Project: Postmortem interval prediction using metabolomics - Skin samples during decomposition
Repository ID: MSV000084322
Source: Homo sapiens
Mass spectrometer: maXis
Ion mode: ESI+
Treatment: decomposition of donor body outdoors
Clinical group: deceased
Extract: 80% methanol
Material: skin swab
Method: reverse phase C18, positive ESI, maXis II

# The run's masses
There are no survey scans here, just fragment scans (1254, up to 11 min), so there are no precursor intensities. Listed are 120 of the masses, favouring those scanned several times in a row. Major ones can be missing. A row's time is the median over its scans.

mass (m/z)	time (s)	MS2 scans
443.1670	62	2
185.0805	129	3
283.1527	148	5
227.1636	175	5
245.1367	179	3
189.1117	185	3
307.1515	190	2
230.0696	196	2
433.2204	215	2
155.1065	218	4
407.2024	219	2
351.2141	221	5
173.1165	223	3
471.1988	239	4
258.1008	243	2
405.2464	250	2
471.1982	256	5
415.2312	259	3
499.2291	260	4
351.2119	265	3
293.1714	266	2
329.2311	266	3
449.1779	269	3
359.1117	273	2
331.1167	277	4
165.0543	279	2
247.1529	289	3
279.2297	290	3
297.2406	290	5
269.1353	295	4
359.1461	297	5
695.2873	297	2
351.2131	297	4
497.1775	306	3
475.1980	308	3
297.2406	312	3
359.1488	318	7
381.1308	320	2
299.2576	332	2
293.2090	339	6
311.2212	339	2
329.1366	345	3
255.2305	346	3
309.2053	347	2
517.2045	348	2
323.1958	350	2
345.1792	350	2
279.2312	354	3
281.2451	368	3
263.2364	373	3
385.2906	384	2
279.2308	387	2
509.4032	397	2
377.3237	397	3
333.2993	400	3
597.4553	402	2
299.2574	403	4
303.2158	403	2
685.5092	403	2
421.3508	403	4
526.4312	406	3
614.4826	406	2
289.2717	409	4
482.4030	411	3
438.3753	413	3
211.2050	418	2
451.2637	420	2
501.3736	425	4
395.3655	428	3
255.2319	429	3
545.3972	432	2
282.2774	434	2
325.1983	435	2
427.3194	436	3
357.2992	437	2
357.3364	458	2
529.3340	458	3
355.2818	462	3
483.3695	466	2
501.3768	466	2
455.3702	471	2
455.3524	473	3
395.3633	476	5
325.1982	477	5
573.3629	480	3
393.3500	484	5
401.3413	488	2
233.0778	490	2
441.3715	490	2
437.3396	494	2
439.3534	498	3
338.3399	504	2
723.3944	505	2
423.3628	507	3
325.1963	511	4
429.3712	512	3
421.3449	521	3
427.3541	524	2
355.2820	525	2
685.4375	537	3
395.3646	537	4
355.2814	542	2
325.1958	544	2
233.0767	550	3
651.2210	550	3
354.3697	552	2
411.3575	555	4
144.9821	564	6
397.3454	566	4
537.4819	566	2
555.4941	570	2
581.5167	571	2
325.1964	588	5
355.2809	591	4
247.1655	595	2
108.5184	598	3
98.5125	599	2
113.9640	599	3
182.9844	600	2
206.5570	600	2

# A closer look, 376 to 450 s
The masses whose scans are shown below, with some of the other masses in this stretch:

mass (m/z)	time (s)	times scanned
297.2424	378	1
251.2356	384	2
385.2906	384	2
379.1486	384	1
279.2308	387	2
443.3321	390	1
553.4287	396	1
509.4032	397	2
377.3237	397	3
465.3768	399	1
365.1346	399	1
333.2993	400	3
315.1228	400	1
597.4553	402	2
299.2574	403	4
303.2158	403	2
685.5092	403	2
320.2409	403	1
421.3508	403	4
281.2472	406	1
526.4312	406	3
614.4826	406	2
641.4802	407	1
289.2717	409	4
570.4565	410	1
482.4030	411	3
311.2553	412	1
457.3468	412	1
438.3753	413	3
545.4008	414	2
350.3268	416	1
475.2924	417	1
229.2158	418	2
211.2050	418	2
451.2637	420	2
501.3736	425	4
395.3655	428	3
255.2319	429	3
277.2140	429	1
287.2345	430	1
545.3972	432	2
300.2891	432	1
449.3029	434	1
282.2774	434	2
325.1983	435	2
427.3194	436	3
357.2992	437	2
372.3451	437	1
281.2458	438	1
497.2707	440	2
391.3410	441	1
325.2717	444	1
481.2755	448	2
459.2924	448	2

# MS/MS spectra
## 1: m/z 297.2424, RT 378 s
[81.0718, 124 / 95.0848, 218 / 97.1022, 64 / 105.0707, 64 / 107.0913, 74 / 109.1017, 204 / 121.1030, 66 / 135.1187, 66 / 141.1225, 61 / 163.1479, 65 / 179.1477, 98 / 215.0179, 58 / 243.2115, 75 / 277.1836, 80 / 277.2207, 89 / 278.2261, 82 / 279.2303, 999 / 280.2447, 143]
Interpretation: The ion is C18H33O3+. Confidence 0.99.
Peak formulas, by exact mass: 279.2303: C18H31O2+; 243.2115: C18H27+; 163.1479: C12H19+; 121.1030: C9H13+; 109.1017: C8H13+; 105.0707: C8H9+; 97.1022: C7H13+; 95.0848: C7H11+

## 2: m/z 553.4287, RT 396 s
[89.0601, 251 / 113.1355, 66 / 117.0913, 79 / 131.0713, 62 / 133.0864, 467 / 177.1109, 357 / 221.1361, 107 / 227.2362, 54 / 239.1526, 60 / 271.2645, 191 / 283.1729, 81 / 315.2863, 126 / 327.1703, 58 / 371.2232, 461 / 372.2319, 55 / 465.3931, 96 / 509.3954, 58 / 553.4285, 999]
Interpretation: Ion C29H61O9+, likely [M+H]+ of C29H60O9; structure open. Confidence 0.94.
Peak formulas, by exact mass: 553.4285: precursor; 315.2863: C19H39O3+; 283.1729: C12H27O7+; 271.2645: C17H35O2+; 227.2362: C15H31O+; 221.1361: C10H21O5+; 177.1109: C8H17O4+; 133.0864: C6H13O3+; 131.0713: C6H11O3+; 117.0913: C6H13O2+; 89.0601: C4H9O2+
Possible structures for C29H60O9 [M+H]+ (probability): CCCCCCCCCCCCCOCCOCCOCCOCCOCCOCCOCCOCCO 36%; CC(C)CCCCCCCCCCOCCOCCOCCOCCOCCOCCOCCOCCO 5%; not listed 59%

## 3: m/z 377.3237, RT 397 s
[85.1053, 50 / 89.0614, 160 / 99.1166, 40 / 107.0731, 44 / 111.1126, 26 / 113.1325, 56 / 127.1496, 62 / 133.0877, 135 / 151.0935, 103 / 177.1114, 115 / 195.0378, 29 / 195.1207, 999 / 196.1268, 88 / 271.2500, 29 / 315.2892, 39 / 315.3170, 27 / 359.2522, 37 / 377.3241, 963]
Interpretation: Ion C21H45O5+, likely [M+H]+ of C21H44O5; structure open. Confidence 0.94. Class: Organooxygen compounds.
Peak formulas, by exact mass: 377.3241: precursor; 195.1207: C8H19O5+; 127.1496: C9H19+; 113.1325: C8H17+; 99.1166: C7H15+
Possible structures for C21H44O5 [M+H]+ (probability): 2-[2-[2-(2-tridecoxyethoxy)ethoxy]ethoxy]ethanol, CCCCCCCCCCCCCOCCOCCOCCOCCO 43%; 2-[2-[2-[2-(11-methyldodecoxy)ethoxy]ethoxy]ethoxy]ethanol, CC(C)CCCCCCCCCCOCCOCCOCCOCCO 5%; not listed 52%

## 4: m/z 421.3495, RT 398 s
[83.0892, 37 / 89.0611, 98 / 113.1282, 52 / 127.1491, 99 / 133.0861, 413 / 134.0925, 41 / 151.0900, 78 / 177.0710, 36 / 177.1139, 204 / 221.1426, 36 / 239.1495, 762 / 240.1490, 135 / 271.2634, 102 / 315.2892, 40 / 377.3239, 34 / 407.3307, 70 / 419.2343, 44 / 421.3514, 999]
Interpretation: Ion C23H49O6+, likely [M+H]+ of C23H48O6; structure open. Confidence 0.93.
Peak formulas, by exact mass: 421.3514: precursor; 377.3239: C21H45O5+; 315.2892: C19H39O3+; 271.2634: C17H35O2+; 239.1495: C10H23O6+; 127.1491: C9H19+
Possible structures for C23H48O6 [M+H]+ (probability): 2-[2-[2-[2-(2-tridecoxyethoxy)ethoxy]ethoxy]ethoxy]ethanol, CCCCCCCCCCCCCOCCOCCOCCOCCOCCO 46%; CC(C)CC(C)CC(C)CC(C)COCCOCCOCCOCCOCCO 4%; CC(C)CC(C)CCCC(C)CCOCCOCCOCCOCCOCCO 3%; not listed 47%

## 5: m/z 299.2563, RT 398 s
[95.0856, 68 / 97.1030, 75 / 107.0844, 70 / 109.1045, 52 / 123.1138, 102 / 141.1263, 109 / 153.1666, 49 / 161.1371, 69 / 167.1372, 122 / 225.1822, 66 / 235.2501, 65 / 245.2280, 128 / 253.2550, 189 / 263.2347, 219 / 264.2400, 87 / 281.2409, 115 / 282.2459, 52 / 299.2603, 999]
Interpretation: The ion is C18H35O3+.

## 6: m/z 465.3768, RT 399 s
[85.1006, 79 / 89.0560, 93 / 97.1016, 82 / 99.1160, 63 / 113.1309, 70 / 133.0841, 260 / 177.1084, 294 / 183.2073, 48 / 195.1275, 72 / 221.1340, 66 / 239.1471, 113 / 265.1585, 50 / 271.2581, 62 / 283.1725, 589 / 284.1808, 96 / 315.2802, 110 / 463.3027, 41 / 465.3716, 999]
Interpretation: By mass alone: 113.1309 C8H17+, 99.1160 C7H15+, 97.1016 C7H13+, 85.1006 C6H13+. No formula scored well. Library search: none.

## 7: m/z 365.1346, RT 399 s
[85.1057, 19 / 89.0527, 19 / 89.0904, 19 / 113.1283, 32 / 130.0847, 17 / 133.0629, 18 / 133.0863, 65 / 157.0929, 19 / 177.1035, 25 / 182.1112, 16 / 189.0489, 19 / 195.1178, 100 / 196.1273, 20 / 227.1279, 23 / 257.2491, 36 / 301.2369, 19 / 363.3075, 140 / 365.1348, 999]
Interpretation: The ion is C20H22NaO5+. This ion alone may not settle the call.

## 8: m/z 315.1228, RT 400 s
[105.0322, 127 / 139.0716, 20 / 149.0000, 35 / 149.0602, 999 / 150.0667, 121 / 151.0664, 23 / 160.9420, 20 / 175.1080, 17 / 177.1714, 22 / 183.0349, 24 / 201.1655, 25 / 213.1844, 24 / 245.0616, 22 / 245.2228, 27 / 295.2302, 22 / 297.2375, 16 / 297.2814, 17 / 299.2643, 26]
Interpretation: [M+H]+ of C18H18O5, probably Diethylene glycol dibenzoate, O=C(OCCOCCOC(=O)c1ccccc1)c1ccccc1. A better scan would help confirm this. Confidence 0.86.
Peak formulas, by exact mass: 149.0602: C9H9O2+; 105.0322: C7H5O+ benzoyl
Possible structures for C18H18O5 [M+H]+ (probability): Diethylene glycol dibenzoate, O=C(OCCOCCOC(=O)c1ccccc1)c1ccccc1 86%; not listed 14%

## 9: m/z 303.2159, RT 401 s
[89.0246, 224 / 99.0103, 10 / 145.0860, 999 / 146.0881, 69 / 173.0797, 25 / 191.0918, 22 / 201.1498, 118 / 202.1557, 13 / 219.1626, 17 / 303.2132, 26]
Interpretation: [M+H]+ of C16H30O5, probably dibutyl 2-butoxybutanedioate, CCCCOC(=O)CC(OCCCC)C(=O)OCCCC. Confidence 0.72.
Peak formulas, by exact mass: 303.2132: precursor; 201.1498: C11H21O3+; 145.0860: C7H13O3+; 89.0246: C3H5O3+
Possible structures for C16H30O5 [M+H]+ (probability): dibutyl 2-butoxybutanedioate, CCCCOC(=O)CC(OCCCC)C(=O)OCCCC 72%; bis(2-methylpropyl) 2-(2-methylpropoxy)butanedioate, CC(C)COC(=O)CC(OCC(C)C)C(=O)OCC(C)C 3%; not listed 25%

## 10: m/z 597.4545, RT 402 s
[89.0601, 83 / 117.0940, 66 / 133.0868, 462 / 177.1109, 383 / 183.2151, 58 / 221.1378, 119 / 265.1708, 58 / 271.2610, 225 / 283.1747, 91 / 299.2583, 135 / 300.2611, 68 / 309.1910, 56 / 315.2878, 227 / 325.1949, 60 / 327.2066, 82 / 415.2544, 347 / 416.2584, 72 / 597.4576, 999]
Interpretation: Tentative composition C31H65O10+. Confidence 0.54.
Peak formulas, by exact mass: 597.4576: precursor; 415.2544: C18H39O10+; 315.2878: C19H39O3+; 309.1910: C14H29O7+; 299.2583: C18H35O3+; 283.1747: C12H27O7+; 271.2610: C17H35O2+; 221.1378: C10H21O5+; 177.1109: C8H17O4+; 133.0868: C6H13O3+; 89.0601: C4H9O2+
Possible structures for C31H64O10 [M+H]+ (probability): CCCCCCCCCCCCCOCCOCCOCCOCCOCCOCCOCCOCCOCCO 24%; CC(C)CCCCCCCCCCOCCOCCOCCOCCOCCOCCOCCOCCOCCO 6%; CCCCCCCCCCC(C)COCCOCCOCCOCCOCCOCCOCCOCCOCCO 3%; not listed 67%

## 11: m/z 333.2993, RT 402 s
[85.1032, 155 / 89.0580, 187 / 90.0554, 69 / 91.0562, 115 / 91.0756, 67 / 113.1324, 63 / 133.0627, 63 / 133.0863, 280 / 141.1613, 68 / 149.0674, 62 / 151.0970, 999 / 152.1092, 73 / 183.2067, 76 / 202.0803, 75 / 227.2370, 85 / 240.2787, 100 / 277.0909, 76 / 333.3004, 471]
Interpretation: Ion C19H41O4+, likely [M+H]+ of C19H40O4; structure open. Confidence 0.85. Class: Organooxygen compounds.
Peak formulas, by exact mass: 333.3004: precursor; 227.2370: C15H31O+; 151.0970: C6H15O4+; 113.1324: C8H17+; 91.0756: C4H11O2+
Possible structures for C19H40O4 [M+H]+ (probability): 2-[2-(2-tridecoxyethoxy)ethoxy]ethanol, CCCCCCCCCCCCCOCCOCCOCCO 40%; 2-[2-(2-tridecan-6-yloxyethoxy)ethoxy]ethanol, CCCCCCCC(CCCCC)OCCOCCOCCO 4%; 2-[2-[2-(2-pentyloctoxy)ethoxy]ethoxy]ethanol, CCCCCCC(CCCCC)COCCOCCOCCO 3%; not listed 53%

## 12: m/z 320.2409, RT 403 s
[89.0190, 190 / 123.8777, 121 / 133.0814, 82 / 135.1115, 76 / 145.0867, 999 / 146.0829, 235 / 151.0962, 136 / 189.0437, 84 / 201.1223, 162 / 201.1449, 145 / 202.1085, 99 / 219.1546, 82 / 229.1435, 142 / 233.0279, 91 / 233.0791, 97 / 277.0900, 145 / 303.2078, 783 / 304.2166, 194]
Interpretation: Comes out with scan 9, and the two masses fit one molecule, C16H30O5, as [M+H]+ there and [M+NH4]+ here. So this ion is probably C16H34NO5+.

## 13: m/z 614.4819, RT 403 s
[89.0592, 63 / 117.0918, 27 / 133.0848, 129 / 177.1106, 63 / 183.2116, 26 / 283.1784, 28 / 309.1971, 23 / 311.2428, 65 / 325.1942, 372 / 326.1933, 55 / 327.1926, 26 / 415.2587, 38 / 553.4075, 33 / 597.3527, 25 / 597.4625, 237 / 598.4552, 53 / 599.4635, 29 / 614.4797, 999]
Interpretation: Tentative composition C31H68NO10+. Confidence 0.57.
Peak formulas, by exact mass: 614.4797: precursor; 598.4552: C30H64NO10+; 597.4625: C31H65O10+; 183.2116: C13H27+; 177.1106: C8H17O4+; 133.0848: C6H13O3+; 117.0918: C6H13O2+; 89.0592: C4H9O2+
Possible structures for C31H64O10 [M+NH4]+ (probability): CCCCCCCCCCCCCOCCOCCOCCOCCOCCOCCOCCOCCOCCO 29%; CC(C)CCCCCCCCCCOCCOCCOCCOCCOCCOCCOCCOCCOCCO 6%; not listed 65%

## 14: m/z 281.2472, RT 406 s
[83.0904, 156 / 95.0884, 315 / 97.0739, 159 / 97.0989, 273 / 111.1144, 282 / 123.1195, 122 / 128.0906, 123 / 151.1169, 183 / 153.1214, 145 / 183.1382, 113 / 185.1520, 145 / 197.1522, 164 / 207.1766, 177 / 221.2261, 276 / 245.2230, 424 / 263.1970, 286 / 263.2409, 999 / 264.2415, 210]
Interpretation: The ion is C18H33O2+. Some main peaks are unassigned, so the spectrum may be mixed.

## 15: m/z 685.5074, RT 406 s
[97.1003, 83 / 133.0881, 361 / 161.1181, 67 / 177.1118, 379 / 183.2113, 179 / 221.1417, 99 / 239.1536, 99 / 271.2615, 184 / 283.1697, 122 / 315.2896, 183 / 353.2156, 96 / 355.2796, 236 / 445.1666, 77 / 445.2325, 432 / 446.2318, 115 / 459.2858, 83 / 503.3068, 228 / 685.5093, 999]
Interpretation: Tentative composition C35H73O12+. Confidence 0.57.
Peak formulas, by exact mass: 685.5093: precursor; 503.3068: C22H47O12+; 445.2325: C18H37O12+; 353.2156: C16H33O8+; 315.2896: C19H39O3+; 283.1697: C19H23O2+; 271.2615: C17H35O2+; 183.2113: C13H27+; 177.1118: C8H17O4+; 161.1181: C8H17O3+; 97.1003: C7H13+
Possible structures for C35H72O12 [M+H]+ (probability): CCCCCCCCCCCCCOCCOCCOCCOCCOCCOCCOCCOCCOCCOCCOCCO 19%; CC(C)CCCCCCCCCCOCCOCCOCCOCCOCCOCCOCCOCCOCCOCCOCCO 10%; CCCCCCCOCCOCCOCCOCCOCCOCCOCCOCCOCCOCCOCCOCCCCCC 4%; CCCCCCCCOCCOCCOCCOCCOCCOCCOCCOCCOCCOCCOCCOCCCCC 3%; CCCCCCCCOCCOCCOCCOCCOCCOCCOCCOCCOCCOCCOCCOCC(C)CC 3%; not listed 61%

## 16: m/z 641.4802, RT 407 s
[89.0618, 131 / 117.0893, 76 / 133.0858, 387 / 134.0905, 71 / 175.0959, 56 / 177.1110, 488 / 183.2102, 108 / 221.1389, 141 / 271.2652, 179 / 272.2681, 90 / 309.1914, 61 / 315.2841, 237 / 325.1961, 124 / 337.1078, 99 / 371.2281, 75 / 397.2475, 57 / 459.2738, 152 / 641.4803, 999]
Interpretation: Ion C33H69O11+, likely [M+H]+ of C33H68O11; structure open. Confidence 0.84.
Peak formulas, by exact mass: 641.4803: precursor; 397.2475: C18H37O9+; 371.2281: C16H35O9+; 309.1914: C14H29O7+; 271.2652: C17H35O2+; 221.1389: C10H21O5+; 183.2102: C13H27+; 177.1110: C8H17O4+; 175.0959: C8H15O4+; 133.0858: C6H13O3+; 117.0893: C6H13O2+
Possible structures for C33H68O11 [M+H]+ (probability): C13-Alcohol-10-ethoxylate, CCCCCCCCCCCCCOCCOCCOCCOCCOCCOCCOCCOCCOCCOCCO 17%; CC(C)CCCCCCCCCCOCCOCCOCCOCCOCCOCCOCCOCCOCCOCCO 5%; not listed 78%

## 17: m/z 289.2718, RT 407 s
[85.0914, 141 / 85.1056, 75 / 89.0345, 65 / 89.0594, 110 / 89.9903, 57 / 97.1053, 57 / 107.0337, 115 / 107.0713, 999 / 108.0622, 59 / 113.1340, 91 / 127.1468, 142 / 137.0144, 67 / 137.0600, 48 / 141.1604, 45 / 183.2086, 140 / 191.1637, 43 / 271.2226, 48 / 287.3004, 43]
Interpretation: Ion C17H37O3+, likely [M+H]+ of C17H36O3; structure open. A better scan would help confirm this. Confidence 0.89.
Peak formulas, by exact mass: 191.1637: C10H23O3+; 127.1468: C9H19+; 113.1340: C8H17+; 107.0713: C4H11O3+
Possible structures for C17H36O3 [M+H]+ (probability): 2-(2-tridecoxyethoxy)ethanol, CCCCCCCCCCCCCOCCOCCO 10%; not listed 90%

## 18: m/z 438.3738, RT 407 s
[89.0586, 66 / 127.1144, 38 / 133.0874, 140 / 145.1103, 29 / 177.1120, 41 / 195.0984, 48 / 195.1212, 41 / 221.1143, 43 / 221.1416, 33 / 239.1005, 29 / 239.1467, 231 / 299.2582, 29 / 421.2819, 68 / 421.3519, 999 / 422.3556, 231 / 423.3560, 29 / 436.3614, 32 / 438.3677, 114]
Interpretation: Tentative composition C23H52NO6+. Confidence 0.53.
Peak formulas, by exact mass: 421.3519: C23H49O6+; 239.1467: C10H23O6+; 195.1212: C8H19O5+
Possible structures for C23H48O6 [M+NH4]+ (probability): 2-[2-[2-[2-(2-tridecoxyethoxy)ethoxy]ethoxy]ethoxy]ethanol, CCCCCCCCCCCCCOCCOCCOCCOCCOCCO 22%; not listed 78%

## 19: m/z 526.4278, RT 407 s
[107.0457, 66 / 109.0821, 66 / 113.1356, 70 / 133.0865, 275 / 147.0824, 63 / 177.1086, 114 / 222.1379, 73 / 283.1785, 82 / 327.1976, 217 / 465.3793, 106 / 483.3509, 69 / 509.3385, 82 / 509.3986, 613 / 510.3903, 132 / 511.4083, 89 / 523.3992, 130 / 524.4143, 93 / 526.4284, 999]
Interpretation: Tentative composition C27H60NO8+. A better scan would help confirm this.

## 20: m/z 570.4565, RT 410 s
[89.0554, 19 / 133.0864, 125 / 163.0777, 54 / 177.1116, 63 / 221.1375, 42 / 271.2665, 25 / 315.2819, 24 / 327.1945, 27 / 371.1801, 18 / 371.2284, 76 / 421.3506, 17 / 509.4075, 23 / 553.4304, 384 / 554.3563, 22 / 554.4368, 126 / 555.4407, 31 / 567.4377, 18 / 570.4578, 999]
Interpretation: Ion C29H64NO9+, likely [M+NH4]+ of C29H60O9; structure open. Confidence 0.93. Class: Organooxygen compounds.
Peak formulas, by exact mass: 570.4578: precursor; 553.4304: C29H61O9+; 509.4075: C27H57O8+; 421.3506: C23H49O6+; 371.2284: C16H35O9+; 221.1375: C10H21O5+; 177.1116: C8H17O4+; 133.0864: C6H13O3+
Possible structures for C29H60O9 [M+NH4]+ (probability): CCCCCCCCCCCCCOCCOCCOCCOCCOCCOCCOCCOCCO 33%; CC(C)CCCCCCCCCCOCCOCCOCCOCCOCCOCCOCCOCCO 7%; not listed 60%

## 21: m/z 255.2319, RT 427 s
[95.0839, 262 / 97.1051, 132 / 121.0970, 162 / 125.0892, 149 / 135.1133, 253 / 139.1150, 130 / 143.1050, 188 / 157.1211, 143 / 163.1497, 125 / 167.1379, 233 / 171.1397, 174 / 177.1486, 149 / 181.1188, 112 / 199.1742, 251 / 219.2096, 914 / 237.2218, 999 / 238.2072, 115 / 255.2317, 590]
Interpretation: The ion is C16H31O2+. Confidence 0.98.
Peak formulas, by exact mass: 255.2317: precursor; 237.2218: C16H29O+; 219.2096: C16H27+; 171.1397: C10H19O2+; 157.1211: C9H17O2+; 143.1050: C8H15O2+; 95.0839: C7H11+
Possible structures for C16H30O2 [M+H]+ (probability): 5-hexadecanolide, CCCCCCCCCCCC1CCCC(=O)O1 13%; not listed 87%

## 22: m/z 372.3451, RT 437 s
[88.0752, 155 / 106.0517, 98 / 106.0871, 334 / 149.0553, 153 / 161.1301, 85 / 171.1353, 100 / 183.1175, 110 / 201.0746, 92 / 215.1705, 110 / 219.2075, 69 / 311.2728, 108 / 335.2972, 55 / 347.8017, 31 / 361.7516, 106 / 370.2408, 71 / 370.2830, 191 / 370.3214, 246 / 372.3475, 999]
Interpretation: By mass alone: 106.0871 C4H12NO2+, 88.0752 C4H10NO+. No formula scored well. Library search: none.

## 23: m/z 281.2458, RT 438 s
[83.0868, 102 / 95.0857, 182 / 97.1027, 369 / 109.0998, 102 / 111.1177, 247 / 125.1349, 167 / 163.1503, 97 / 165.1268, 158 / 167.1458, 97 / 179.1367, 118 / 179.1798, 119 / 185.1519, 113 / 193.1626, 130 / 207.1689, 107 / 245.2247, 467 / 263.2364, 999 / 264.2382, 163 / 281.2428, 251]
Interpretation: The ion is C18H33O2+. Confidence 1.00.
Peak formulas, by exact mass: 263.2364: C18H31O+; 245.2247: C18H29+; 185.1519: C11H21O2+; 179.1798: C13H23+; 165.1268: C11H17O+; 111.1177: C8H15+; 109.0998: C8H13+; 97.1027: C7H13+; 95.0857: C7H11+; 83.0868: C6H11+

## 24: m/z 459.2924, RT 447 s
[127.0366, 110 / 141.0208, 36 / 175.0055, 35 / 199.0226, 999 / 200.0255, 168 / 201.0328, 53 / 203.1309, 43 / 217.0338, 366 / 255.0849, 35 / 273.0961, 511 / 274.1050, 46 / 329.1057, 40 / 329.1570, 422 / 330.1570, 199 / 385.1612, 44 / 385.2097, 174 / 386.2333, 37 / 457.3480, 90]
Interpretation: Ion C24H43O8+, likely [M+H]+ of C24H42O8; structure open. Confidence 0.92. Class: Carboxylic acids and derivatives.
Peak formulas, by exact mass: 329.1570: C16H25O7+; 273.0961: C12H17O7+; 217.0338: C8H9O7+; 199.0226: C8H7O6+
Possible structures for C24H42O8 [M+H]+ (probability): tetrabutyl butane-1,2,3,4-tetracarboxylate, CCCCOC(=O)CC(C(=O)OCCCC)C(CC(=O)OCCCC)C(=O)OCCCC 40%; tetrakis(2-methylpropyl) butane-1,2,3,4-tetracarboxylate, CC(C)COC(=O)CC(C(=O)OCC(C)C)C(CC(=O)OCC(C)C)C(=O)OCC(C)C 10%; tetrabutan-2-yl butane-1,2,3,4-tetracarboxylate, CCC(C)OC(=O)CC(C(=O)OC(C)CC)C(CC(=O)OC(C)CC)C(=O)OC(C)CC 4%; tetrabutyl butane-1,2,2,4-tetracarboxylate, CCCCOC(=O)CCC(CC(=O)OCCCC)(C(=O)OCCCC)C(=O)OCCCC 4%; not listed 42%

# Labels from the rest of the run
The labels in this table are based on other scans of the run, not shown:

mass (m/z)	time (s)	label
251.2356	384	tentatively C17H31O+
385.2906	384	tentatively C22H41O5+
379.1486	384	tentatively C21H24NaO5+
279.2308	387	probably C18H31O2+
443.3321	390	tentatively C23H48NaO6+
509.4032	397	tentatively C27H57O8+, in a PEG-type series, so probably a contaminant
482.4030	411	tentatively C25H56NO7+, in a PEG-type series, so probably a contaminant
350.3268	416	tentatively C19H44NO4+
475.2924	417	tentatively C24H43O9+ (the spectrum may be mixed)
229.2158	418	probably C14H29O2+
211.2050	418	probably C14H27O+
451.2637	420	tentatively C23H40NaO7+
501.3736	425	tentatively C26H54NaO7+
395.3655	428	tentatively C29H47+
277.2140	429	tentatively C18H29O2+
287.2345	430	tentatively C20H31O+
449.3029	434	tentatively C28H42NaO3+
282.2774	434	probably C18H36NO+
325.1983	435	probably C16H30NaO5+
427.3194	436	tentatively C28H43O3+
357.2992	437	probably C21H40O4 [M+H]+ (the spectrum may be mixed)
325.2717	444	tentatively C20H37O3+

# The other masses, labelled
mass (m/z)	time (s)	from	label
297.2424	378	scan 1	C18H33O3+
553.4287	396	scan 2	probably C29H60O9 [M+H]+, in a PEG-type series, so probably a contaminant
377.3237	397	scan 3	probably C21H44O5 [M+H]+, in a PEG-type series, so probably a contaminant
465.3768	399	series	likely an ethoxylated polymer, in a series 44.026 Da apart in neutral mass
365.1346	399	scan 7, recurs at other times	probably C20H22NaO5+ (perhaps background, or a peak's tail)
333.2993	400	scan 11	probably C19H40O4 [M+H]+, in a PEG-type series, so probably a contaminant
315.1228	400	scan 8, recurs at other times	likely Diethylene glycol dibenzoate, C18H18O5 [M+H]+, usually a lab contaminant (perhaps background, or a peak's tail)
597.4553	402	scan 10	tentatively C31H65O10+, in a PEG-type series, so probably a contaminant
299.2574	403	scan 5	probably C18H35O3+
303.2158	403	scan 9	likely dibutyl 2-butoxybutanedioate, C16H30O5 [M+H]+, usually a lab contaminant
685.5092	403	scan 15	tentatively C35H73O12+, in a PEG-type series, so probably a contaminant
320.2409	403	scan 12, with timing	probably [M+NH4]+ of the molecule that gives 303.2158 (likely dibutyl 2-butoxybutanedioate), usually a lab contaminant
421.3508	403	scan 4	probably C23H48O6 [M+H]+, in a PEG-type series, so probably a contaminant
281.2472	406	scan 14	probably C18H33O2+ (the spectrum may be mixed)
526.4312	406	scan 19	tentatively C27H60NO8+, in a PEG-type series, so probably a contaminant
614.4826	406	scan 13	tentatively C31H68NO10+, in a PEG-type series, so probably a contaminant
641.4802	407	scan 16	probably C33H68O11 [M+H]+, in a PEG-type series, so probably a contaminant
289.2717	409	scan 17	probably C17H36O3 [M+H]+, in a PEG-type series, so probably a contaminant
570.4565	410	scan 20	probably C29H60O9 [M+NH4]+, in a PEG-type series, so probably a contaminant
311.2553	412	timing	probably [M+Na]+ of the molecule that gives 289.2717 (C17H36O3), in a PEG-type series, so probably a contaminant
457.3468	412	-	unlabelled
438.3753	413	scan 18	tentatively C23H52NO6+, in a PEG-type series, so probably a contaminant
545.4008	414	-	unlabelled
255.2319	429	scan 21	C16H31O2+
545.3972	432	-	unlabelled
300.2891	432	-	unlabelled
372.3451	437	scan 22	unlabelled
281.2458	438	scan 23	C18H33O2+
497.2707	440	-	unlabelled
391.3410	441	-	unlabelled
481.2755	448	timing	probably [M+Na]+ of the molecule that gives 459.2924 (C24H42O8)
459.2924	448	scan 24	probably C24H42O8 [M+H]+

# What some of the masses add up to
- At 403 s, 2 masses probably come from one molecule, likely dibutyl 2-butoxybutanedioate (C16H30O5), usually a lab contaminant: 303.2158 [M+H]+ and 320.2409 [M+NH4]+.
- At 409 s, 2 masses probably come from one molecule, C17H36O3, in a PEG-type series, so probably a contaminant: 289.2717 [M+H]+ and 311.2553 [M+Na]+.
- At 448 s, 2 masses probably come from one molecule, C24H42O8: 459.2924 [M+H]+ and 481.2755 [M+Na]+.